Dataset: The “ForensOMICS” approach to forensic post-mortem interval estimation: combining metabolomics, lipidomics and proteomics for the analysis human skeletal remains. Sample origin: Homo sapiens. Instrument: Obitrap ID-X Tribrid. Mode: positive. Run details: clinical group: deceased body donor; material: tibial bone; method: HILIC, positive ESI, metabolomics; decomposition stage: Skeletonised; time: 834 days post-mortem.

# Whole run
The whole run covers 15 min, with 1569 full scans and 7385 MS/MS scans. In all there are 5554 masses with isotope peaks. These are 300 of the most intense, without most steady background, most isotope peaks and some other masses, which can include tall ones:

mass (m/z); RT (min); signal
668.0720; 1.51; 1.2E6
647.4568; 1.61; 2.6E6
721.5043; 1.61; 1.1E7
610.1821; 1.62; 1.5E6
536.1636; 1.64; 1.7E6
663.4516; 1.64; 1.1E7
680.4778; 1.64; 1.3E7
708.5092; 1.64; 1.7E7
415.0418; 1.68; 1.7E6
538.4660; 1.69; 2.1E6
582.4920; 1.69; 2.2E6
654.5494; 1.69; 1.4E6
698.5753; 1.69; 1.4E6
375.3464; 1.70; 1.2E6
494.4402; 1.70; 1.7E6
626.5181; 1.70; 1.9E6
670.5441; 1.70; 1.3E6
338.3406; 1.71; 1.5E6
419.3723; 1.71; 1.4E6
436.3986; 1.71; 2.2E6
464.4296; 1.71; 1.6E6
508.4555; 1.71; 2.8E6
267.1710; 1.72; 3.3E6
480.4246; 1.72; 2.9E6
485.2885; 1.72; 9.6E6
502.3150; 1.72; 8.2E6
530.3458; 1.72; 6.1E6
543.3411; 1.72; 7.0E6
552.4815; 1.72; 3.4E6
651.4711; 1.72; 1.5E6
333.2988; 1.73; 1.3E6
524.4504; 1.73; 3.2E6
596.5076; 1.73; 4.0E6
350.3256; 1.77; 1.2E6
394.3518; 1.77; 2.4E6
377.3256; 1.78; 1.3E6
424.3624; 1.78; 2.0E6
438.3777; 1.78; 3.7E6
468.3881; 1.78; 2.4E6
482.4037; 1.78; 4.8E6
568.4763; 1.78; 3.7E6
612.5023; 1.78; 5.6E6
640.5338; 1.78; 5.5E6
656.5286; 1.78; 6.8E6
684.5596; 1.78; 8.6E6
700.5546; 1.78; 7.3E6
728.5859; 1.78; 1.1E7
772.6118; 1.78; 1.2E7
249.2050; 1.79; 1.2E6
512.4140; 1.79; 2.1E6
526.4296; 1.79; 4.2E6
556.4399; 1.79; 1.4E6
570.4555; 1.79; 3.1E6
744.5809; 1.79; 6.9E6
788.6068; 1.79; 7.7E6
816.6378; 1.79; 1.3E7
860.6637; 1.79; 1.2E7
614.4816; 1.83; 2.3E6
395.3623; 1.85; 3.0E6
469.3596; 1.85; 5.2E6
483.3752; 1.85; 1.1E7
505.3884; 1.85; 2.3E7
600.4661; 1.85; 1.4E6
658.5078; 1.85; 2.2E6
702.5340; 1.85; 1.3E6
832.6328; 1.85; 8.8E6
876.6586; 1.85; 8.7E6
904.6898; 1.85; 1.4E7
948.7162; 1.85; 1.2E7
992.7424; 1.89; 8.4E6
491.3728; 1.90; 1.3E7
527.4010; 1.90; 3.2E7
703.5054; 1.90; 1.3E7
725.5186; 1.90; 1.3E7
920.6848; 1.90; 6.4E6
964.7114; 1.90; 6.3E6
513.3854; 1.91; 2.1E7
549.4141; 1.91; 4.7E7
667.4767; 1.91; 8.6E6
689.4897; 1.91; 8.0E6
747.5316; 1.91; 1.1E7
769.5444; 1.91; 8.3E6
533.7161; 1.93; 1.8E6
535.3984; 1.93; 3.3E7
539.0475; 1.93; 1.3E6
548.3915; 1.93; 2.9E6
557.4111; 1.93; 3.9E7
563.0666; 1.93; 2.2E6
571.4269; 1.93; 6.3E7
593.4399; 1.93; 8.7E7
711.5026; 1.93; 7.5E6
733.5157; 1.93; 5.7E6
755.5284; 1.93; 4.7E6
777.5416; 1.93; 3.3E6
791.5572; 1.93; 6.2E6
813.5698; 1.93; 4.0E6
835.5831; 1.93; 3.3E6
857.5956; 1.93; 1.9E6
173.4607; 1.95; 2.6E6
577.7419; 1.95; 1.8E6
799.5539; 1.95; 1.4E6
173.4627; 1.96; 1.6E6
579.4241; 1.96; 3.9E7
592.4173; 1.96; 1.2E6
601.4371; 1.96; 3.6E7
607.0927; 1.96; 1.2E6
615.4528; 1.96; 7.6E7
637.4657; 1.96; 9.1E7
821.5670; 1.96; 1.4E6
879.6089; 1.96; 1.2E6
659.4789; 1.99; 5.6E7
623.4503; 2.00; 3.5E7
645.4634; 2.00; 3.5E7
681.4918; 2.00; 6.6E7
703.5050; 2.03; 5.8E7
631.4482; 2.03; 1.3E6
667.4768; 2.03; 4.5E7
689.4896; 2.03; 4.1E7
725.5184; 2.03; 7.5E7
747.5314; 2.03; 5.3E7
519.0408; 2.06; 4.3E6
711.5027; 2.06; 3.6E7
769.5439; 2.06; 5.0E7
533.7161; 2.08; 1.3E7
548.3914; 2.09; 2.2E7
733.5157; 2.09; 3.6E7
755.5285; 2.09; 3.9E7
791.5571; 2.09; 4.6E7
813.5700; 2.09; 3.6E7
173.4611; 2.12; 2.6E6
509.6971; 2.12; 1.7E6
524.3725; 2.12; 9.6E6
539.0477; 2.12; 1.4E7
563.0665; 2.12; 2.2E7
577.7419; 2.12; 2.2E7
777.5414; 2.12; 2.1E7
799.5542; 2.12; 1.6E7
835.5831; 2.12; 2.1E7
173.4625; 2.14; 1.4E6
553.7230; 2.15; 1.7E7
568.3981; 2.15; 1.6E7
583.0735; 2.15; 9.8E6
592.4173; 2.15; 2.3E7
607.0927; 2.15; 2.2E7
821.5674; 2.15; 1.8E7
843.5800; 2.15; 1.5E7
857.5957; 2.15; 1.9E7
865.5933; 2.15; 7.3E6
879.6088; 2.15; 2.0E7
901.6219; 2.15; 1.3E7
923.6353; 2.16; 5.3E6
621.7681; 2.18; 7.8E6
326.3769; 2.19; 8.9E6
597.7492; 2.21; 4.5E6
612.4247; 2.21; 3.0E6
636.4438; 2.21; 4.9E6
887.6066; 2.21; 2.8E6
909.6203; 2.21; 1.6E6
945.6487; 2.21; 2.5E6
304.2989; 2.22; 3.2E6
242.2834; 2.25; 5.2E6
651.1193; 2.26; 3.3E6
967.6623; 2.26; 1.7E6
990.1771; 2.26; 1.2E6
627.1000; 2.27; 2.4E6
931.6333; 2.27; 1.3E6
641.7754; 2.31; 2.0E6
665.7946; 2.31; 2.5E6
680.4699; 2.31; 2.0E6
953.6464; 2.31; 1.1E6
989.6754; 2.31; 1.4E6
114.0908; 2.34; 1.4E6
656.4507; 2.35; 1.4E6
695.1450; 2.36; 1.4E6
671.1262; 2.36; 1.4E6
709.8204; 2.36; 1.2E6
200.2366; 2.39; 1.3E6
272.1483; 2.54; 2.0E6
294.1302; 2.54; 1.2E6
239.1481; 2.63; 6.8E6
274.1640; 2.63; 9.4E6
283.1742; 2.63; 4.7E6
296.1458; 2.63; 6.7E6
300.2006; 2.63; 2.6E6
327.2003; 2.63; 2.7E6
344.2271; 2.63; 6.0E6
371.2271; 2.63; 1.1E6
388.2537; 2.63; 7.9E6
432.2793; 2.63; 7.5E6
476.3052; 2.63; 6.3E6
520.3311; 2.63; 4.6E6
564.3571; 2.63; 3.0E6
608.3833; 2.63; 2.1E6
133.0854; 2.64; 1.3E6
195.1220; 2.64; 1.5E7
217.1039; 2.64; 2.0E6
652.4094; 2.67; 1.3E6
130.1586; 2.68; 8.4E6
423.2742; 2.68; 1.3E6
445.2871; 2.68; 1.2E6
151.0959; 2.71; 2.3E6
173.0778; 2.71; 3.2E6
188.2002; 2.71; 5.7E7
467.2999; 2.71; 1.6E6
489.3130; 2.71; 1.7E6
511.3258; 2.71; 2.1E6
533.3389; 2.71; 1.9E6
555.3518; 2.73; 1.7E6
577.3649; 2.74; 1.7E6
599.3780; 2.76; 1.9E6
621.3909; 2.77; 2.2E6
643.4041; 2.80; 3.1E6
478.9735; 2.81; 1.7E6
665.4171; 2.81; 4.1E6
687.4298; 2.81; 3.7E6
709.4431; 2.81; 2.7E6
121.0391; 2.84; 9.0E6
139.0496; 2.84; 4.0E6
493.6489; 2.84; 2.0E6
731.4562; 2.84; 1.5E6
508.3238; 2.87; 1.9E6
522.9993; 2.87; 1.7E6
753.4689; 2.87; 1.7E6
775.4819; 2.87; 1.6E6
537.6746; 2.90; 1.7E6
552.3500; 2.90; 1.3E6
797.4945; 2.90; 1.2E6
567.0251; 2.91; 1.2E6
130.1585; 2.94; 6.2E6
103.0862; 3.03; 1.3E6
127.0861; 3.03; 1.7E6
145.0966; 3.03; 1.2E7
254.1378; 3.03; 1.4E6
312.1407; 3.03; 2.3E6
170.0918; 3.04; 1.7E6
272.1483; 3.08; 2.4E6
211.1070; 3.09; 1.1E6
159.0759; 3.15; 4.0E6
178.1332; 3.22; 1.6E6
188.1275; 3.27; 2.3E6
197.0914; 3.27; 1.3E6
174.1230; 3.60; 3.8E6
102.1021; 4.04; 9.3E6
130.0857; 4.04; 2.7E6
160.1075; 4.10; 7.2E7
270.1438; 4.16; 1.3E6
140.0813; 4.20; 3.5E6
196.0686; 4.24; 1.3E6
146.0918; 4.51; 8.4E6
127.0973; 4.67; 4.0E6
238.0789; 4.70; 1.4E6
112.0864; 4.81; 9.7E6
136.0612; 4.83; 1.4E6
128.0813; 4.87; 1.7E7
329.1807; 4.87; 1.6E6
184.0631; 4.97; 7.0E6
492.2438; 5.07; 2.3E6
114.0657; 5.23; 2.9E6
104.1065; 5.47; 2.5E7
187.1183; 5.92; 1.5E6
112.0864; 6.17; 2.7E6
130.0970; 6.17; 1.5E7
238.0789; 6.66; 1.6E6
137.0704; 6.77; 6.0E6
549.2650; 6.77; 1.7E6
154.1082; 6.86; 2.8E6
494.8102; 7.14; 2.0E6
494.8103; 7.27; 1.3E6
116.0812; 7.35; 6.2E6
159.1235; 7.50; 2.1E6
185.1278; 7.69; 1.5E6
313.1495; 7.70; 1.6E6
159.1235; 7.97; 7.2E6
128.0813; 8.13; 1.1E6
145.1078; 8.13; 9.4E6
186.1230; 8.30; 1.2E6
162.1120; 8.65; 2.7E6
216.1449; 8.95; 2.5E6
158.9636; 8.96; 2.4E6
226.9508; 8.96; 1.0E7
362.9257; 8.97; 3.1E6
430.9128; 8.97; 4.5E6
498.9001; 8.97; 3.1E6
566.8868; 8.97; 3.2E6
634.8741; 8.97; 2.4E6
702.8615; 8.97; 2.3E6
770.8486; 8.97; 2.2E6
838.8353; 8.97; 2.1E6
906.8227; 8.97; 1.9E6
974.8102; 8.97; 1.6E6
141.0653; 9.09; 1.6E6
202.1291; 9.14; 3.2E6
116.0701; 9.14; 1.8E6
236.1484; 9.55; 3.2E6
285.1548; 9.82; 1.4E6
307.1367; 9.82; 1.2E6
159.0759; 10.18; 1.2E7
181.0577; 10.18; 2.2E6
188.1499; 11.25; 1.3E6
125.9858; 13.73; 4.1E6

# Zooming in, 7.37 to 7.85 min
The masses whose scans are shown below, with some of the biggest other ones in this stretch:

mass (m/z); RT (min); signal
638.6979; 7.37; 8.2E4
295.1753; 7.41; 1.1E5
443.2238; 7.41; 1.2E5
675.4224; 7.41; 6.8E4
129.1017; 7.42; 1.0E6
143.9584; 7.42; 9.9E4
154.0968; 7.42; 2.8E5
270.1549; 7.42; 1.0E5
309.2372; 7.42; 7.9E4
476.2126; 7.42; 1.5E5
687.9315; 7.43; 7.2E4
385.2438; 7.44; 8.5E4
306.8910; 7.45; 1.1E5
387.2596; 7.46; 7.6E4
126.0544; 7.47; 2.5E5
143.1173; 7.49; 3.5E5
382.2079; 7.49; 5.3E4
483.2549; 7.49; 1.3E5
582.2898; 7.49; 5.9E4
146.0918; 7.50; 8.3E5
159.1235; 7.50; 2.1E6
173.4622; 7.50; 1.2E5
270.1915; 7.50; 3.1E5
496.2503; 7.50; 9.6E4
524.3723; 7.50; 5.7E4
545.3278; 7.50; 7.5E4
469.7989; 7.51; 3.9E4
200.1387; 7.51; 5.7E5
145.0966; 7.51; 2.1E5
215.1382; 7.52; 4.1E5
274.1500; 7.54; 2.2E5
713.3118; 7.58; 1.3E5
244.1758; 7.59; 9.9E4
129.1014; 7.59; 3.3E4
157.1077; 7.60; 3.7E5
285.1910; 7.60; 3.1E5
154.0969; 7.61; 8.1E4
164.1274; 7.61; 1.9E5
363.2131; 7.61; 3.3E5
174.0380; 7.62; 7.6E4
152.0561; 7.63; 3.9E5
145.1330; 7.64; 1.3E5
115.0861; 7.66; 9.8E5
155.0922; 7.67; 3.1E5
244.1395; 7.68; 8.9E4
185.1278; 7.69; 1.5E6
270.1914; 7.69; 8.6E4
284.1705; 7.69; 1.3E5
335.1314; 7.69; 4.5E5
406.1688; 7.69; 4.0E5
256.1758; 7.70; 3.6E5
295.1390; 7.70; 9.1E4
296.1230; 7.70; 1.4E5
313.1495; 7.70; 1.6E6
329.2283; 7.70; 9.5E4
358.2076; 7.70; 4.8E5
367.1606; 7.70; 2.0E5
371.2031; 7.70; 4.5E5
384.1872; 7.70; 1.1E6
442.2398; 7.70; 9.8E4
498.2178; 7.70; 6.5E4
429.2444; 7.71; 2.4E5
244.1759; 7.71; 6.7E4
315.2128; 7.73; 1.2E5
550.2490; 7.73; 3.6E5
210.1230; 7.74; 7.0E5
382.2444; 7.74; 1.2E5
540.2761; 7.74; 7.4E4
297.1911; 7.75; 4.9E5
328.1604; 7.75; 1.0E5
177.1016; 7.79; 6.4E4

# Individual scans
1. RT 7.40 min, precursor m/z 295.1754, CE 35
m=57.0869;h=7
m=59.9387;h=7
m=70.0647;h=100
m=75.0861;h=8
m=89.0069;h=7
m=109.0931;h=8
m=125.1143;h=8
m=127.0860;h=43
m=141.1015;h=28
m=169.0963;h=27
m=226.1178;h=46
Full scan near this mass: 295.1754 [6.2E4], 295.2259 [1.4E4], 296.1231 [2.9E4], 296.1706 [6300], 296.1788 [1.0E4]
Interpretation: Ion C14H23N4O3+, likely [M+H]+ of C14H22N4O3; structure open.
Peak formulas, by exact mass: m/z 226.1178 C10H16N3O3+ (C4H7N lost); m/z 169.0963 C8H13N2O2+ (C6H10N2O lost); m/z 141.1015 C7H13N2O+ (C7H10N2O2 lost); m/z 127.0860 C6H11N2O+ (C8H12N2O2 lost); m/z 70.0647 C4H8N+

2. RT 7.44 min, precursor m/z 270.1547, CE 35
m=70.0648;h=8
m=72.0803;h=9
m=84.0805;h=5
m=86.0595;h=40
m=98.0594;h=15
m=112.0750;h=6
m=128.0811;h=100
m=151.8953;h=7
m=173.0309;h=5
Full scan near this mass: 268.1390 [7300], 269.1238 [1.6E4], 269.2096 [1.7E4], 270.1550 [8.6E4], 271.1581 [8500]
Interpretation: Not annotated.

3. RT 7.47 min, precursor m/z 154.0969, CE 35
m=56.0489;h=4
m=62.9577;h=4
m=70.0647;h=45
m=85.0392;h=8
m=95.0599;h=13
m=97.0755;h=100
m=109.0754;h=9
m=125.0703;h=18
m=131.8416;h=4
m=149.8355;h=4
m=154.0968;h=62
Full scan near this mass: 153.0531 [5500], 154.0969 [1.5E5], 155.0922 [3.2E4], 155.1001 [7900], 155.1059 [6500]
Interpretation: Ion C7H12N3O+, likely [M+H]+ of C7H11N3O; structure open.
Peak formulas, by exact mass: m/z 154.0968 precursor; m/z 125.0703 C6H9N2O+ (CH3N lost); m/z 109.0754 C6H9N2+ (CH3NO lost); m/z 97.0755 C5H9N2+ (C2H3NO lost); m/z 95.0599 C5H7N2+ (C2H5NO lost); m/z 85.0392 C3H5N2O+ (C4H7N lost); m/z 70.0647 C4H8N+ (C3H4N2O lost); m/z 56.0489 C3H6N+ (C4H6N2O lost)

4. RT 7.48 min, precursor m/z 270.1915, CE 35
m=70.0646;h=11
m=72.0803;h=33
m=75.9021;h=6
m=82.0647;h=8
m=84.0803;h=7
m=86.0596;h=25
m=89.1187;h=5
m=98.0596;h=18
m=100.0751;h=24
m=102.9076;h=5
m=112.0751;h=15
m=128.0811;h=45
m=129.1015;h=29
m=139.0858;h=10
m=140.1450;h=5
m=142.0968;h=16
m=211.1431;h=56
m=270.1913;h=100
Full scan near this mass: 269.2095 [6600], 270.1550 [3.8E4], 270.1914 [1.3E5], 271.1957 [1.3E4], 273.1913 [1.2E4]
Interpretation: Ion C12H24N5O2+, likely [M+H]+ of C12H23N5O2; structure open. Likely class: Carboxylic acids and derivatives.
Possible structures for C12H23N5O2 [M+H]+ (probability): NC(N)=NCCCCC(=O)NCC(=O)N1CCCC1 (in silico): 0.13; not listed: 0.87
Peak formulas, by exact mass: m/z 270.1913 precursor; m/z 211.1431 C11H19N2O2+ (CH5N3 lost); m/z 142.0968 C6H12N3O+ (C6H12N2O lost); m/z 139.0858 C7H11N2O+ (C5H13N3O lost); m/z 129.1015 C6H13N2O+ (C6H11N3O lost); m/z 128.0811 C5H10N3O+ (C7H14N2O lost); m/z 112.0751 C6H10NO+ (C6H14N4O lost); m/z 100.0751 C5H10NO+ (C7H14N4O lost); m/z 98.0596 C5H8NO+ (C7H16N4O lost); m/z 86.0596 C4H8NO+ (C8H16N4O lost); m/z 84.0803 C5H10N+ (C7H14N4O2 lost); m/z 82.0647 C5H8N+ (C7H16N4O2 lost); m/z 72.0803 C4H10N+ (C8H14N4O2 lost); m/z 70.0646 C4H8N+

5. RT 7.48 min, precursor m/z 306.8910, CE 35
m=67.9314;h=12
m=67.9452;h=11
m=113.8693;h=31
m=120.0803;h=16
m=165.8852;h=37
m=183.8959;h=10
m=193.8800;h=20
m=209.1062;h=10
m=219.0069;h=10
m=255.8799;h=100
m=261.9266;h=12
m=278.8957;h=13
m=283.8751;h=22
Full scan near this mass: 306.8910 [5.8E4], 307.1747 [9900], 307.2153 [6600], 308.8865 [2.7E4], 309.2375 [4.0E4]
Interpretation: Reads as inorganic or metal-containing ion.

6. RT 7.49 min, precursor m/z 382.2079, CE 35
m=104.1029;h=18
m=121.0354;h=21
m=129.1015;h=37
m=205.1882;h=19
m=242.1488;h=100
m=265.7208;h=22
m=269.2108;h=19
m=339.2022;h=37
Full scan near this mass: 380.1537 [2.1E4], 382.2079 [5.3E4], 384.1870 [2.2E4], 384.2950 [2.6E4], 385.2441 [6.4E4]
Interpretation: Precursor loses HNCO to 339.2022.

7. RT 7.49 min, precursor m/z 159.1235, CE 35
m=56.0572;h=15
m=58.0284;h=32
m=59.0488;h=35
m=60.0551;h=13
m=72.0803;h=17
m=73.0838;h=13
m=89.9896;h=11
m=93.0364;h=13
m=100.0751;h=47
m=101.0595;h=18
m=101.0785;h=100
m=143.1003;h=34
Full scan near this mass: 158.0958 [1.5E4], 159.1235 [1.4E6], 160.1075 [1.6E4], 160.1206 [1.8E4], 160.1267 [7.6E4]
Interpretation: The ion is C6H15N4O+. A better scan would help confirm this. Some main peaks are unassigned, so the spectrum may be mixed.

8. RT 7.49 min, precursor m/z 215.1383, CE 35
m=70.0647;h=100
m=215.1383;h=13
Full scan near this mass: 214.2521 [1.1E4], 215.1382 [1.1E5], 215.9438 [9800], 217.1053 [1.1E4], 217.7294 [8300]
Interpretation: Ion C10H19N2O3+, likely [M+H]+ of C10H18N2O3; structure open.
Possible structures for C10H18N2O3 [M+H]+ (probability): H-Pro-Val-OH, CC(C)C(NC(=O)C1CCCN1)C(=O)O: 0.49; not listed: 0.51
Peak formulas, by exact mass: m/z 215.1383 precursor; m/z 70.0647 C4H8N+ (C6H11NO3 lost)

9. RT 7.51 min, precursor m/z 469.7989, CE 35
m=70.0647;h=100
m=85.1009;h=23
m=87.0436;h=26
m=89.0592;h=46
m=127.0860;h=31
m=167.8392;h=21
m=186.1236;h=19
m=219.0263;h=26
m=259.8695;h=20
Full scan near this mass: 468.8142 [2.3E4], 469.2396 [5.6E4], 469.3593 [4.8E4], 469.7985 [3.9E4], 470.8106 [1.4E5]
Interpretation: No confident match or formula. The spectrum may be mixed.

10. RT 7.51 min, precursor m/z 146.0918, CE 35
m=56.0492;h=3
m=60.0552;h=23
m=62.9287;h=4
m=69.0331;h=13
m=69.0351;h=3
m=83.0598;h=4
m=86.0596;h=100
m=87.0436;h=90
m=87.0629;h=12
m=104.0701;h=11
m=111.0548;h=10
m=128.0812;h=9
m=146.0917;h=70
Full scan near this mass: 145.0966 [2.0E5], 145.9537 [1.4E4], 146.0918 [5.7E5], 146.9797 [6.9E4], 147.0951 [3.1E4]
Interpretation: Ion C5H12N3O2+, likely [M+H]+ of C5H11N3O2; structure open.
Possible structures for C5H11N3O2 [M+H]+ (probability): 4-guanidinobutanoic acid, NC(N)=NCCCC(=O)O: 0.40; 4-(hydrazinylmethylideneamino)butanoic acid, NN=CNCCCC(=O)O: 0.09; not listed: 0.51
Peak formulas, by exact mass: m/z 146.0917 precursor; m/z 128.0812 C5H10N3O+ (H2O lost); m/z 111.0548 C5H7N2O+ (H2O + NH3 lost); m/z 104.0701 C4H10NO2+ (CH2N2 lost); m/z 87.0436 C4H7O2+ (CH5N3 lost); m/z 86.0596 C4H8NO+ (CH4N2O lost); m/z 83.0598 C4H7N2+ (CH5NO2 lost); m/z 69.0331 C4H5O+ (CH7N3O lost)

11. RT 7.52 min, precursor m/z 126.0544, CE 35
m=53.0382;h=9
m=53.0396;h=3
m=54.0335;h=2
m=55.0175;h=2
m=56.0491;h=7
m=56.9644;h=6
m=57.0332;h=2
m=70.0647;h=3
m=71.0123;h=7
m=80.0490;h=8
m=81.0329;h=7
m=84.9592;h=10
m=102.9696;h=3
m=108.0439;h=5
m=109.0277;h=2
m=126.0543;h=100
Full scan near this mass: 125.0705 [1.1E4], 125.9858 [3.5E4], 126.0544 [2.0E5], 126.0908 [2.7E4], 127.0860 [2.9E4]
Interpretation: Ion C6H8NO2+, likely [M+H]+ of C6H7NO2; structure open.
Possible structures for C6H7NO2 [M+H]+ (probability): 7-methyl-4H-1,4-oxazepin-5-one, CC1=CC(=O)NC=CO1: 0.09; 2-methyl-4H-1,4-oxazepin-5-one, CC1=CNC(=O)C=CO1: 0.06; Cc1occc(=O)c1N (in silico): 0.04; 2-methyl-1,4-oxazepin-6-ol, CC1=CN=CC(O)=CO1: 0.03; Cc1c(N)occc1=O (in silico): 0.03; not listed: 0.75
Peak formulas, by exact mass: m/z 126.0543 precursor; m/z 109.0277 C6H5O2+ (NH3 lost); m/z 108.0439 C6H6NO+ (H2O lost); m/z 81.0329 C5H5O+ (CH3NO lost); m/z 80.0490 C5H6N+ (CH2O2 lost); m/z 71.0123 C3H3O2+ (C3H5N lost); m/z 70.0647 C4H8N+ (C2O2 lost); m/z 57.0332 C3H5O+ (C3H3NO lost); m/z 56.0491 C3H6N+ (C3H2O2 lost); m/z 55.0175 C3H3O+ (C3H5NO lost); m/z 54.0335 C3H4N+ (C3H4O2 lost); m/z 53.0382 C4H5+ (C2H3NO2 lost)

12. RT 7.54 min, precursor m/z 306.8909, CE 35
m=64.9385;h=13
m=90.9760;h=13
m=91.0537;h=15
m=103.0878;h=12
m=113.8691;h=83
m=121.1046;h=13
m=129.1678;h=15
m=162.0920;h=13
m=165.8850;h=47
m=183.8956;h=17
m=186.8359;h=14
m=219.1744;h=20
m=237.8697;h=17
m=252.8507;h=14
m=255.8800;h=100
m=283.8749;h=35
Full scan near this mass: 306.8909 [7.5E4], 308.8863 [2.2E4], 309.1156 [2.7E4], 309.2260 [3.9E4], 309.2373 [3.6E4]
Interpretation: Reads as inorganic or metal-containing ion.

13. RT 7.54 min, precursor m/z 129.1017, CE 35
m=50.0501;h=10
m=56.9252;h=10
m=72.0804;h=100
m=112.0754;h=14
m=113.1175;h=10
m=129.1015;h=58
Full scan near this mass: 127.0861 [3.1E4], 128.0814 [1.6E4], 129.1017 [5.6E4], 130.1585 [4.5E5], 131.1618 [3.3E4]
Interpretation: Ion C6H13N2O+, likely [M+H]+ of C6H12N2O; structure open.
Possible structures for C6H12N2O [M+H]+ (probability): 2-amino-1-pyrrolidin-1-ylethanone, NCC(=O)N1CCCC1: 0.28; 2-amino-1-(2-methylazetidin-1-yl)ethanone, CC1CCN1C(=O)CN: 0.04; not listed: 0.68
Peak formulas, by exact mass: m/z 129.1015 precursor; m/z 112.0754 C6H10NO+ (NH3 lost); m/z 72.0804 C4H10N+ (C2H3NO lost)

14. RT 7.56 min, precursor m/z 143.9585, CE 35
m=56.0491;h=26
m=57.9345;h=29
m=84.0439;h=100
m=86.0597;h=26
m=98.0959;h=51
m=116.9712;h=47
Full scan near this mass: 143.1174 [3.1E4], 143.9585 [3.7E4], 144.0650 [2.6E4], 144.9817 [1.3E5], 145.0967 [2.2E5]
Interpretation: Reads as inorganic or metal-containing ion. A better scan would help confirm this. The spectrum may be mixed.

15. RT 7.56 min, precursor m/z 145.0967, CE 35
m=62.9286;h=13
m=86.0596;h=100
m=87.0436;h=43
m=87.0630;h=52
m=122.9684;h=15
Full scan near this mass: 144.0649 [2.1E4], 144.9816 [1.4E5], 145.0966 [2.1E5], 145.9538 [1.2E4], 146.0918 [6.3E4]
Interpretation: Ion C6H13N2O2+, likely [M+H]+ of C6H12N2O2; structure open.
Peak formulas, by exact mass: m/z 87.0436 C4H7O2+ (C2H6N2 lost); m/z 86.0596 C4H8NO+ (C2H5NO lost)

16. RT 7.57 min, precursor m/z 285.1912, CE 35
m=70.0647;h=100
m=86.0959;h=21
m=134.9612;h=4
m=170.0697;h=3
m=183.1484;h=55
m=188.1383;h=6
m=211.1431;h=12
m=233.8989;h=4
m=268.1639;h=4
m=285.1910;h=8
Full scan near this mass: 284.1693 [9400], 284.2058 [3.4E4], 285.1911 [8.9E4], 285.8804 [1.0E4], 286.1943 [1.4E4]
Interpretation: [M+H]+ of Melanostatin (C13H24N4O3); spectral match. CC(C)CC(NC(=O)C1CCCN1)C(=O)NCC(N)=O Regioisomers cannot be ruled out by MS2.
Peak formulas, by exact mass: m/z 285.1910 precursor; m/z 268.1639 C13H22N3O3+ (NH3 lost); m/z 211.1431 C11H19N2O2+ (C2H6N2O lost); m/z 188.1383 C8H18N3O2+ (C5H7NO lost); m/z 183.1484 C10H19N2O+ (C3H6N2O2 lost); m/z 86.0959 C5H12N+ (C8H13N3O3 lost); m/z 70.0647 C4H8N+

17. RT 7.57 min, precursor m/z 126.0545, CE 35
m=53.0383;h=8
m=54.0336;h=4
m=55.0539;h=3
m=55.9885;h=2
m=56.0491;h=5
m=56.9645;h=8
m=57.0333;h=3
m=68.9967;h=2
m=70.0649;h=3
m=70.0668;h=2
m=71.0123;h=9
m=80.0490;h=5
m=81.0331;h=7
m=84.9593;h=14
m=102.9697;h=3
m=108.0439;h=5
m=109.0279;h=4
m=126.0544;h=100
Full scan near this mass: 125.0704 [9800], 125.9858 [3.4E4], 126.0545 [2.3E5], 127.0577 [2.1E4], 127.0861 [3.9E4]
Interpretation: Ion C6H8NO2+, likely [M+H]+ of C6H7NO2; structure open.
Possible structures for C6H7NO2 [M+H]+ (probability): 7-methyl-4H-1,4-oxazepin-5-one, CC1=CC(=O)NC=CO1: 0.09; 2-methyl-4H-1,4-oxazepin-5-one, CC1=CNC(=O)C=CO1: 0.06; Cc1occc(=O)c1N (in silico): 0.04; 2-methyl-1,4-oxazepin-6-ol, CC1=CN=CC(O)=CO1: 0.03; Cc1c(N)occc1=O (in silico): 0.03; not listed: 0.75
Peak formulas, by exact mass: m/z 126.0544 precursor; m/z 109.0279 C6H5O2+ (NH3 lost); m/z 108.0439 C6H6NO+ (H2O lost); m/z 81.0331 C5H5O+ (CH3NO lost); m/z 80.0490 C5H6N+ (CH2O2 lost); m/z 71.0123 C3H3O2+ (C3H5N lost); m/z 70.0649 C4H8N+ (C2O2 lost); m/z 68.9967 C3HO2+ (C3H7N lost); m/z 57.0333 C3H5O+ (C3H3NO lost); m/z 56.0491 C3H6N+ (C3H2O2 lost); m/z 55.0539 C4H7+ (C2HNO2 lost); m/z 54.0336 C3H4N+ (C3H4O2 lost); m/z 53.0383 C4H5+ (C2H3NO2 lost)

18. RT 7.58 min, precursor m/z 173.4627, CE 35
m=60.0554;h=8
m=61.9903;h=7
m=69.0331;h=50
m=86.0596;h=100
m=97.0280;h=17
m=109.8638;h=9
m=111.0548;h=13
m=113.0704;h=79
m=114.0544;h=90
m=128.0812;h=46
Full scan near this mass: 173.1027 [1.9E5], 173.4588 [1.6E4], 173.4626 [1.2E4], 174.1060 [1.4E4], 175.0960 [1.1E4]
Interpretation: Not annotated. The spectrum may be mixed.

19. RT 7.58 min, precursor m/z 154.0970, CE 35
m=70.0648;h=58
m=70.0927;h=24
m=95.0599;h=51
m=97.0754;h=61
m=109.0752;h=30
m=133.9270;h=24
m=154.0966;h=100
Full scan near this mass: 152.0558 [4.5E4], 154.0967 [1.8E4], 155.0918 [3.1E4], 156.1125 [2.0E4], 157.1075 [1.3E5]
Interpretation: Ion C7H12N3O+, likely [M+H]+ of C7H11N3O; structure open.
Peak formulas, by exact mass: m/z 154.0966 precursor; m/z 109.0752 C6H9N2+ (CH3NO lost); m/z 97.0754 C5H9N2+ (C2H3NO lost); m/z 95.0599 C5H7N2+ (C2H5NO lost); m/z 70.0648 C4H8N+ (C3H4N2O lost)

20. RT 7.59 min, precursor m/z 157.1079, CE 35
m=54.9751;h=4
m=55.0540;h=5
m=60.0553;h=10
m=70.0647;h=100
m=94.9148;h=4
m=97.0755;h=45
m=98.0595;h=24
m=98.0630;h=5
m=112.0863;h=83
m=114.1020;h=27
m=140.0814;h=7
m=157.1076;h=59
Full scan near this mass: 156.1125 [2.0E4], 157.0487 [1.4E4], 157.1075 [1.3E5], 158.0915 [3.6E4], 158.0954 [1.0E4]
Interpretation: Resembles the [M+H]+ spectrum of Arginine (N=C(N)NCCCC(N)C(=O)O, m/z 175.1190); the precursor differs by -H2O. Ion formula C6H13N4O+. The formula is firmer than the structure.
Peak formulas, by exact mass: m/z 157.1076 precursor; m/z 140.0814 C6H10N3O+ (NH3 lost); m/z 114.1020 C5H12N3+ (HNCO lost); m/z 112.0863 C5H10N3+ (CH3NO lost); m/z 98.0595 C5H8NO+ (CH5N3 lost); m/z 97.0755 C5H9N2+ (CH4N2O lost); m/z 70.0647 C4H8N+ (C2H5N3O lost)

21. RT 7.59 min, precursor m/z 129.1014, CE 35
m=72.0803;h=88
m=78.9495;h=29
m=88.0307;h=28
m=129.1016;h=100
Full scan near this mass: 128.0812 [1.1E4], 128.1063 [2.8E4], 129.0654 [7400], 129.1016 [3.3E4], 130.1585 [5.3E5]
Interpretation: Ion C6H13N2O+, likely [M+H]+ of C6H12N2O; structure open.
Peak formulas, by exact mass: m/z 129.1016 precursor; m/z 72.0803 C4H10N+ (C2H3NO lost)

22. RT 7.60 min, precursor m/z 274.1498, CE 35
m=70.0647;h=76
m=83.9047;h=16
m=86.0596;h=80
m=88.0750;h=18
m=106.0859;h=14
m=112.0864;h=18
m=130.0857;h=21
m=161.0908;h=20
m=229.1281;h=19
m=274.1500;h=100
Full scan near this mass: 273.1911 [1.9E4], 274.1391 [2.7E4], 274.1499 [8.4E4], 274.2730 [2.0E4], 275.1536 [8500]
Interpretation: Tentative composition C10H20N5O4+. A better scan would help confirm this.
Peak formulas, by exact mass: m/z 274.1500 precursor; m/z 229.1281 C9H17N4O3+ (CH3NO lost); m/z 161.0908 C6H13N2O3+ (C4H7N3O lost); m/z 130.0857 C6H12NO2+ (C4H8N4O2 lost); m/z 112.0864 C5H10N3+ (C5H10N2O4 lost); m/z 106.0859 C4H12NO2+ (C6H8N4O2 lost); m/z 88.0750 C4H10NO+ (C6H10N4O3 lost); m/z 86.0596 C4H8NO+ (C6H12N4O3 lost); m/z 70.0647 C4H8N+

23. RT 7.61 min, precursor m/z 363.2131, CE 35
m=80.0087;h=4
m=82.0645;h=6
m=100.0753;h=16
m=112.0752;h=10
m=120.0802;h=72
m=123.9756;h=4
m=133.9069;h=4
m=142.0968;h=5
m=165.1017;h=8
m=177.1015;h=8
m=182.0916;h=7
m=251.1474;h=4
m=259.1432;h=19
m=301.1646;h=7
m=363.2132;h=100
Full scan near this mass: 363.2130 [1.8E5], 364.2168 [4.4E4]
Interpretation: Ion C17H27N6O3+, likely [M+H]+ of C17H26N6O3; structure open.
Possible structures for C17H26N6O3 [M+H]+ (probability): NC(=O)C(Cc1ccccc1)NC(=O)CNC(=O)CCCCN=C(N)N (in silico): 0.20; not listed: 0.80
Peak formulas, by exact mass: m/z 363.2132 precursor; m/z 301.1646 C16H21N4O2+ (CH6N2O lost); m/z 259.1432 C15H19N2O2+ (C2H8N4O lost); m/z 182.0916 C8H12N3O2+ (C9H15N3O lost); m/z 177.1015 C10H13N2O+ (C7H14N4O2 lost); m/z 165.1017 C9H13N2O+ (C8H14N4O2 lost); m/z 142.0968 C6H12N3O+; m/z 120.0802 C8H10N+; m/z 112.0752 C6H10NO+; m/z 100.0753 C5H10NO+; m/z 82.0645 C5H8N+

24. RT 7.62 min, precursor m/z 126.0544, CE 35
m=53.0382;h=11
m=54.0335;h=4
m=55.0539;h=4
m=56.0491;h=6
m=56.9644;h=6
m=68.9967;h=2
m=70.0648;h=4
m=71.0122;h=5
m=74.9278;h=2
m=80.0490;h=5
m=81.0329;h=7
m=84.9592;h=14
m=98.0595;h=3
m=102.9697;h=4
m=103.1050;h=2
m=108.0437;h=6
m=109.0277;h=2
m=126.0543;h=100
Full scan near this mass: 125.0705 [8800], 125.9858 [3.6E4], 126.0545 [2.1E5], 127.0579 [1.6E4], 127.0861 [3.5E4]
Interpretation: Ion C6H8NO2+, likely [M+H]+ of C6H7NO2; structure open.
Possible structures for C6H7NO2 [M+H]+ (probability): 7-methyl-4H-1,4-oxazepin-5-one, CC1=CC(=O)NC=CO1: 0.09; 2-methyl-4H-1,4-oxazepin-5-one, CC1=CNC(=O)C=CO1: 0.06; Cc1occc(=O)c1N (in silico): 0.04; 2-methyl-1,4-oxazepin-6-ol, CC1=CN=CC(O)=CO1: 0.03; Cc1c(N)occc1=O (in silico): 0.03; not listed: 0.75
Peak formulas, by exact mass: m/z 126.0543 precursor; m/z 109.0277 C6H5O2+ (NH3 lost); m/z 108.0437 C6H6NO+ (H2O lost); m/z 98.0595 C5H8NO+ (CO lost); m/z 81.0329 C5H5O+ (CH3NO lost); m/z 80.0490 C5H6N+ (CH2O2 lost); m/z 71.0122 C3H3O2+ (C3H5N lost); m/z 70.0648 C4H8N+ (C2O2 lost); m/z 68.9967 C3HO2+ (C3H7N lost); m/z 56.0491 C3H6N+ (C3H2O2 lost); m/z 55.0539 C4H7+ (C2HNO2 lost); m/z 54.0335 C3H4N+ (C3H4O2 lost); m/z 53.0382 C4H5+ (C2H3NO2 lost)

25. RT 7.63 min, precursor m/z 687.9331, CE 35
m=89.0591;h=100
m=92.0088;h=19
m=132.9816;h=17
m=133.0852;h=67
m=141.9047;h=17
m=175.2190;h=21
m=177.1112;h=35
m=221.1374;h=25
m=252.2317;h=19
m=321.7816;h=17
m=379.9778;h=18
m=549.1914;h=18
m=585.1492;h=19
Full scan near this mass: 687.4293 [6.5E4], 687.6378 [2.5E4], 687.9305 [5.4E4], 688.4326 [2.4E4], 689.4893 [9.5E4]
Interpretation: Unassigned. The spectrum may be mixed.

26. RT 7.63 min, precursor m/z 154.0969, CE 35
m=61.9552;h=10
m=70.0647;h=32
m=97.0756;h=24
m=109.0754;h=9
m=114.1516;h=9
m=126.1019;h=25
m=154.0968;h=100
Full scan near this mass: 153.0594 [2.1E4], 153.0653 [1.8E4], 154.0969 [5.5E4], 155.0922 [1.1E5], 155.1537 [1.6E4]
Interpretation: Ion C7H12N3O+, likely [M+H]+ of C7H11N3O; structure open.
Possible structures for C7H11N3O [M+H]+ (probability): 1-amino-6,7,8,8a-tetrahydro-3H-pyrrolo[1,2-a]pyrazin-4-one, NC1=NCC(=O)N2CCCC12: 0.14; 2-amino-1-[(2R)-2-isocyanopyrrolidin-1-yl]ethanone, [C-]#[N+]C1CCCN1C(=O)CN: 0.04; not listed: 0.82
Peak formulas, by exact mass: m/z 154.0968 precursor; m/z 126.1019 C6H12N3+ (CO lost); m/z 109.0754 C6H9N2+ (CH3NO lost); m/z 97.0756 C5H9N2+ (C2H3NO lost); m/z 70.0647 C4H8N+ (C3H4N2O lost)

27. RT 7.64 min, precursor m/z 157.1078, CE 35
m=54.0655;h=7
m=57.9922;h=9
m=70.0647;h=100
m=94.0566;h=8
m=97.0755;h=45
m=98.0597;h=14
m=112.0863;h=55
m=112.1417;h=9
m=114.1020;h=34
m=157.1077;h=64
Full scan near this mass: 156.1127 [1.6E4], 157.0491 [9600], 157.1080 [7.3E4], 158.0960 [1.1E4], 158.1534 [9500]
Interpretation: The ion is C6H13N4O+.
Peak formulas, by exact mass: m/z 157.1077 precursor; m/z 114.1020 C5H12N3+ (HNCO lost); m/z 112.0863 C5H10N3+ (CH3NO lost); m/z 98.0597 C5H8NO+ (CH5N3 lost); m/z 97.0755 C5H9N2+ (CH4N2O lost); m/z 70.0647 C4H8N+ (C2H5N3O lost)

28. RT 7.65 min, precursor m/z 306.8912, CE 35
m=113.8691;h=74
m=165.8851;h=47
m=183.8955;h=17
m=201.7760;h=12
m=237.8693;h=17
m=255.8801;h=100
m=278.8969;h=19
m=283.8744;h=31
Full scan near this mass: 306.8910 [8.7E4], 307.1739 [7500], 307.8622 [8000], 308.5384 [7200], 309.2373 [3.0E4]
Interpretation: Reads as inorganic or metal-containing ion.

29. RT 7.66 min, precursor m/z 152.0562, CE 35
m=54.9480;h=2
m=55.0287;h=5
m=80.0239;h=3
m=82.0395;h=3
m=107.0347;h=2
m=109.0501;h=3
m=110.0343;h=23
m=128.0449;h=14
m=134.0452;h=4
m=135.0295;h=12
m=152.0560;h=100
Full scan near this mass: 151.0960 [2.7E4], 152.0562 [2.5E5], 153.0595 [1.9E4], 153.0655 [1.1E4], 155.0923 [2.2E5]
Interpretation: [M+H]+, C5H5N5O, Nc1nc(=O)c2[nH]cnc2[nH]1, guanine [level 2].
Peak formulas, by exact mass: m/z 152.0560 precursor; m/z 135.0295 C5H3N4O+ (NH3 lost); m/z 134.0452 C5H4N5+ (H2O lost); m/z 110.0343 C4H4N3O+ (CH2N2 lost); m/z 109.0501 C4H5N4+ (HNCO lost)

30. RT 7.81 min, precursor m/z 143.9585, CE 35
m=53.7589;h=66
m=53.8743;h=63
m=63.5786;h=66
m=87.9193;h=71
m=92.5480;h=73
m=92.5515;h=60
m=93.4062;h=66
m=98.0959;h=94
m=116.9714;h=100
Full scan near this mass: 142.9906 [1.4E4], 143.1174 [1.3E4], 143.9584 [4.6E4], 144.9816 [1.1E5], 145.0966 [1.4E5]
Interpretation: Reads as inorganic or metal-containing ion. A better scan would help confirm this.

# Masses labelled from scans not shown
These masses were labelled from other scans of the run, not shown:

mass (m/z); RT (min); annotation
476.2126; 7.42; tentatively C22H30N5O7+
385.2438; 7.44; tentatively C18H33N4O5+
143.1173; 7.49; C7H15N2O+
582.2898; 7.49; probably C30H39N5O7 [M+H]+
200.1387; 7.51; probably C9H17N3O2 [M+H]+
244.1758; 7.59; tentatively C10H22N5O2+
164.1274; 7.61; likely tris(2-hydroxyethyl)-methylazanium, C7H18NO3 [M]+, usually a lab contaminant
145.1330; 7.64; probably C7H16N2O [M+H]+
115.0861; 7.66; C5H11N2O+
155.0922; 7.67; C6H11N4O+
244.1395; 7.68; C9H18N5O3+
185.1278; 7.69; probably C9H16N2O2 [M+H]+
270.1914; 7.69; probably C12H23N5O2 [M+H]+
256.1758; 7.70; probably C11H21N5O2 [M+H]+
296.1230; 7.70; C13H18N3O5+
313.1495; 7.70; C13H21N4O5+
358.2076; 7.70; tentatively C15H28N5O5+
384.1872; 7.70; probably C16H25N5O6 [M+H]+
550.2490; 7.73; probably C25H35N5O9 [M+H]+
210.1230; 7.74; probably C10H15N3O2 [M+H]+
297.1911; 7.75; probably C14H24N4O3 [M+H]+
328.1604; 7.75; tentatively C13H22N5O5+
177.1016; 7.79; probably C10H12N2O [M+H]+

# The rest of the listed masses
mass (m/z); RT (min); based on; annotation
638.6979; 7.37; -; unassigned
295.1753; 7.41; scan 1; probably C14H22N4O3 [M+H]+
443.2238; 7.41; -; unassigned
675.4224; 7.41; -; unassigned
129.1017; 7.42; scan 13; probably C6H12N2O [M+H]+
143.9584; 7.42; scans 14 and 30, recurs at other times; probably an inorganic or metal-containing ion (perhaps background, or a peak's tail)
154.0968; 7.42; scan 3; probably C7H11N3O [M+H]+
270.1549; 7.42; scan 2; unassigned
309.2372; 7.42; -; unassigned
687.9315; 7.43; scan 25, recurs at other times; unassigned (perhaps background, or a peak's tail)
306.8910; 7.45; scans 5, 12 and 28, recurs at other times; probably an inorganic or metal-containing ion (perhaps background, or a peak's tail)
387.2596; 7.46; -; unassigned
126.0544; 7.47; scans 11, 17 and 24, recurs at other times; probably C6H7NO2 [M+H]+ (perhaps background, or a peak's tail)
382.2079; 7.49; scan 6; unassigned
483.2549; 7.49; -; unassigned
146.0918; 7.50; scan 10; probably C5H11N3O2 [M+H]+
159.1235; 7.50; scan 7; probably C6H15N4O+ (the spectrum may be mixed)
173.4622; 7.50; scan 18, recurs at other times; unassigned (perhaps background, or a peak's tail)
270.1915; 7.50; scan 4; probably C12H23N5O2 [M+H]+
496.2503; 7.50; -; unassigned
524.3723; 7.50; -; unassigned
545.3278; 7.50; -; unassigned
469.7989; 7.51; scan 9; unassigned
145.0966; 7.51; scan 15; probably C6H12N2O2 [M+H]+
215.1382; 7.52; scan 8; probably C10H18N2O3 [M+H]+
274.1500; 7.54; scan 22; tentatively C10H20N5O4+
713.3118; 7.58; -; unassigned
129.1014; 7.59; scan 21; probably C6H12N2O [M+H]+
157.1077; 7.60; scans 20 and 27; C6H13N4O+
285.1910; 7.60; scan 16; putatively Melanostatin or an isomer, C13H24N4O3 [M+H]+
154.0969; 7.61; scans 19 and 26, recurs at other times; probably C7H11N3O [M+H]+ (perhaps background, or a peak's tail)
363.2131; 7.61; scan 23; probably C17H26N6O3 [M+H]+
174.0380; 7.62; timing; probably [M+Na]+ of the molecule that gives 152.0561 (putatively guanine)
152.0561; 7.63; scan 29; putatively guanine, C5H5N5O [M+H]+
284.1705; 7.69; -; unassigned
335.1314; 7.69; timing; probably [M+Na]+ of the molecule that gives 313.1495 (C13H20N4O5)
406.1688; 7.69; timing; probably [M+Na]+ of the molecule that gives 384.1872 (C16H25N5O6)
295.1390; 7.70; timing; probably [M+H-H2O]+ of the molecule that gives 313.1495 (C13H20N4O5)
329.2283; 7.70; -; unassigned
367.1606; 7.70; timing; probably [M+H-NH3]+ of the molecule that gives 384.1872 (C16H25N5O6)
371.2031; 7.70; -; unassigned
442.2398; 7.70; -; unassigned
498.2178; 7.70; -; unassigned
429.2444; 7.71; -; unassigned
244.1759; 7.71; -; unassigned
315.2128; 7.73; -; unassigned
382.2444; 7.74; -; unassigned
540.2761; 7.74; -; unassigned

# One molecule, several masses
- At 7.63 min, 2 masses probably come from one molecule, putatively guanine (C5H5N5O): 152.0561 [M+H]+ and 174.0380 [M+Na]+.
- At 7.70 min, 3 masses probably come from one molecule, C16H25N5O6: 384.1872 [M+H]+, 406.1688 [M+Na]+ and 367.1606 [M+H-NH3]+.
- At 7.70 min, 3 masses probably come from one molecule, C13H20N4O5: 313.1495 [M+H]+, 335.1314 [M+Na]+ and 295.1390 [M+H-H2O]+.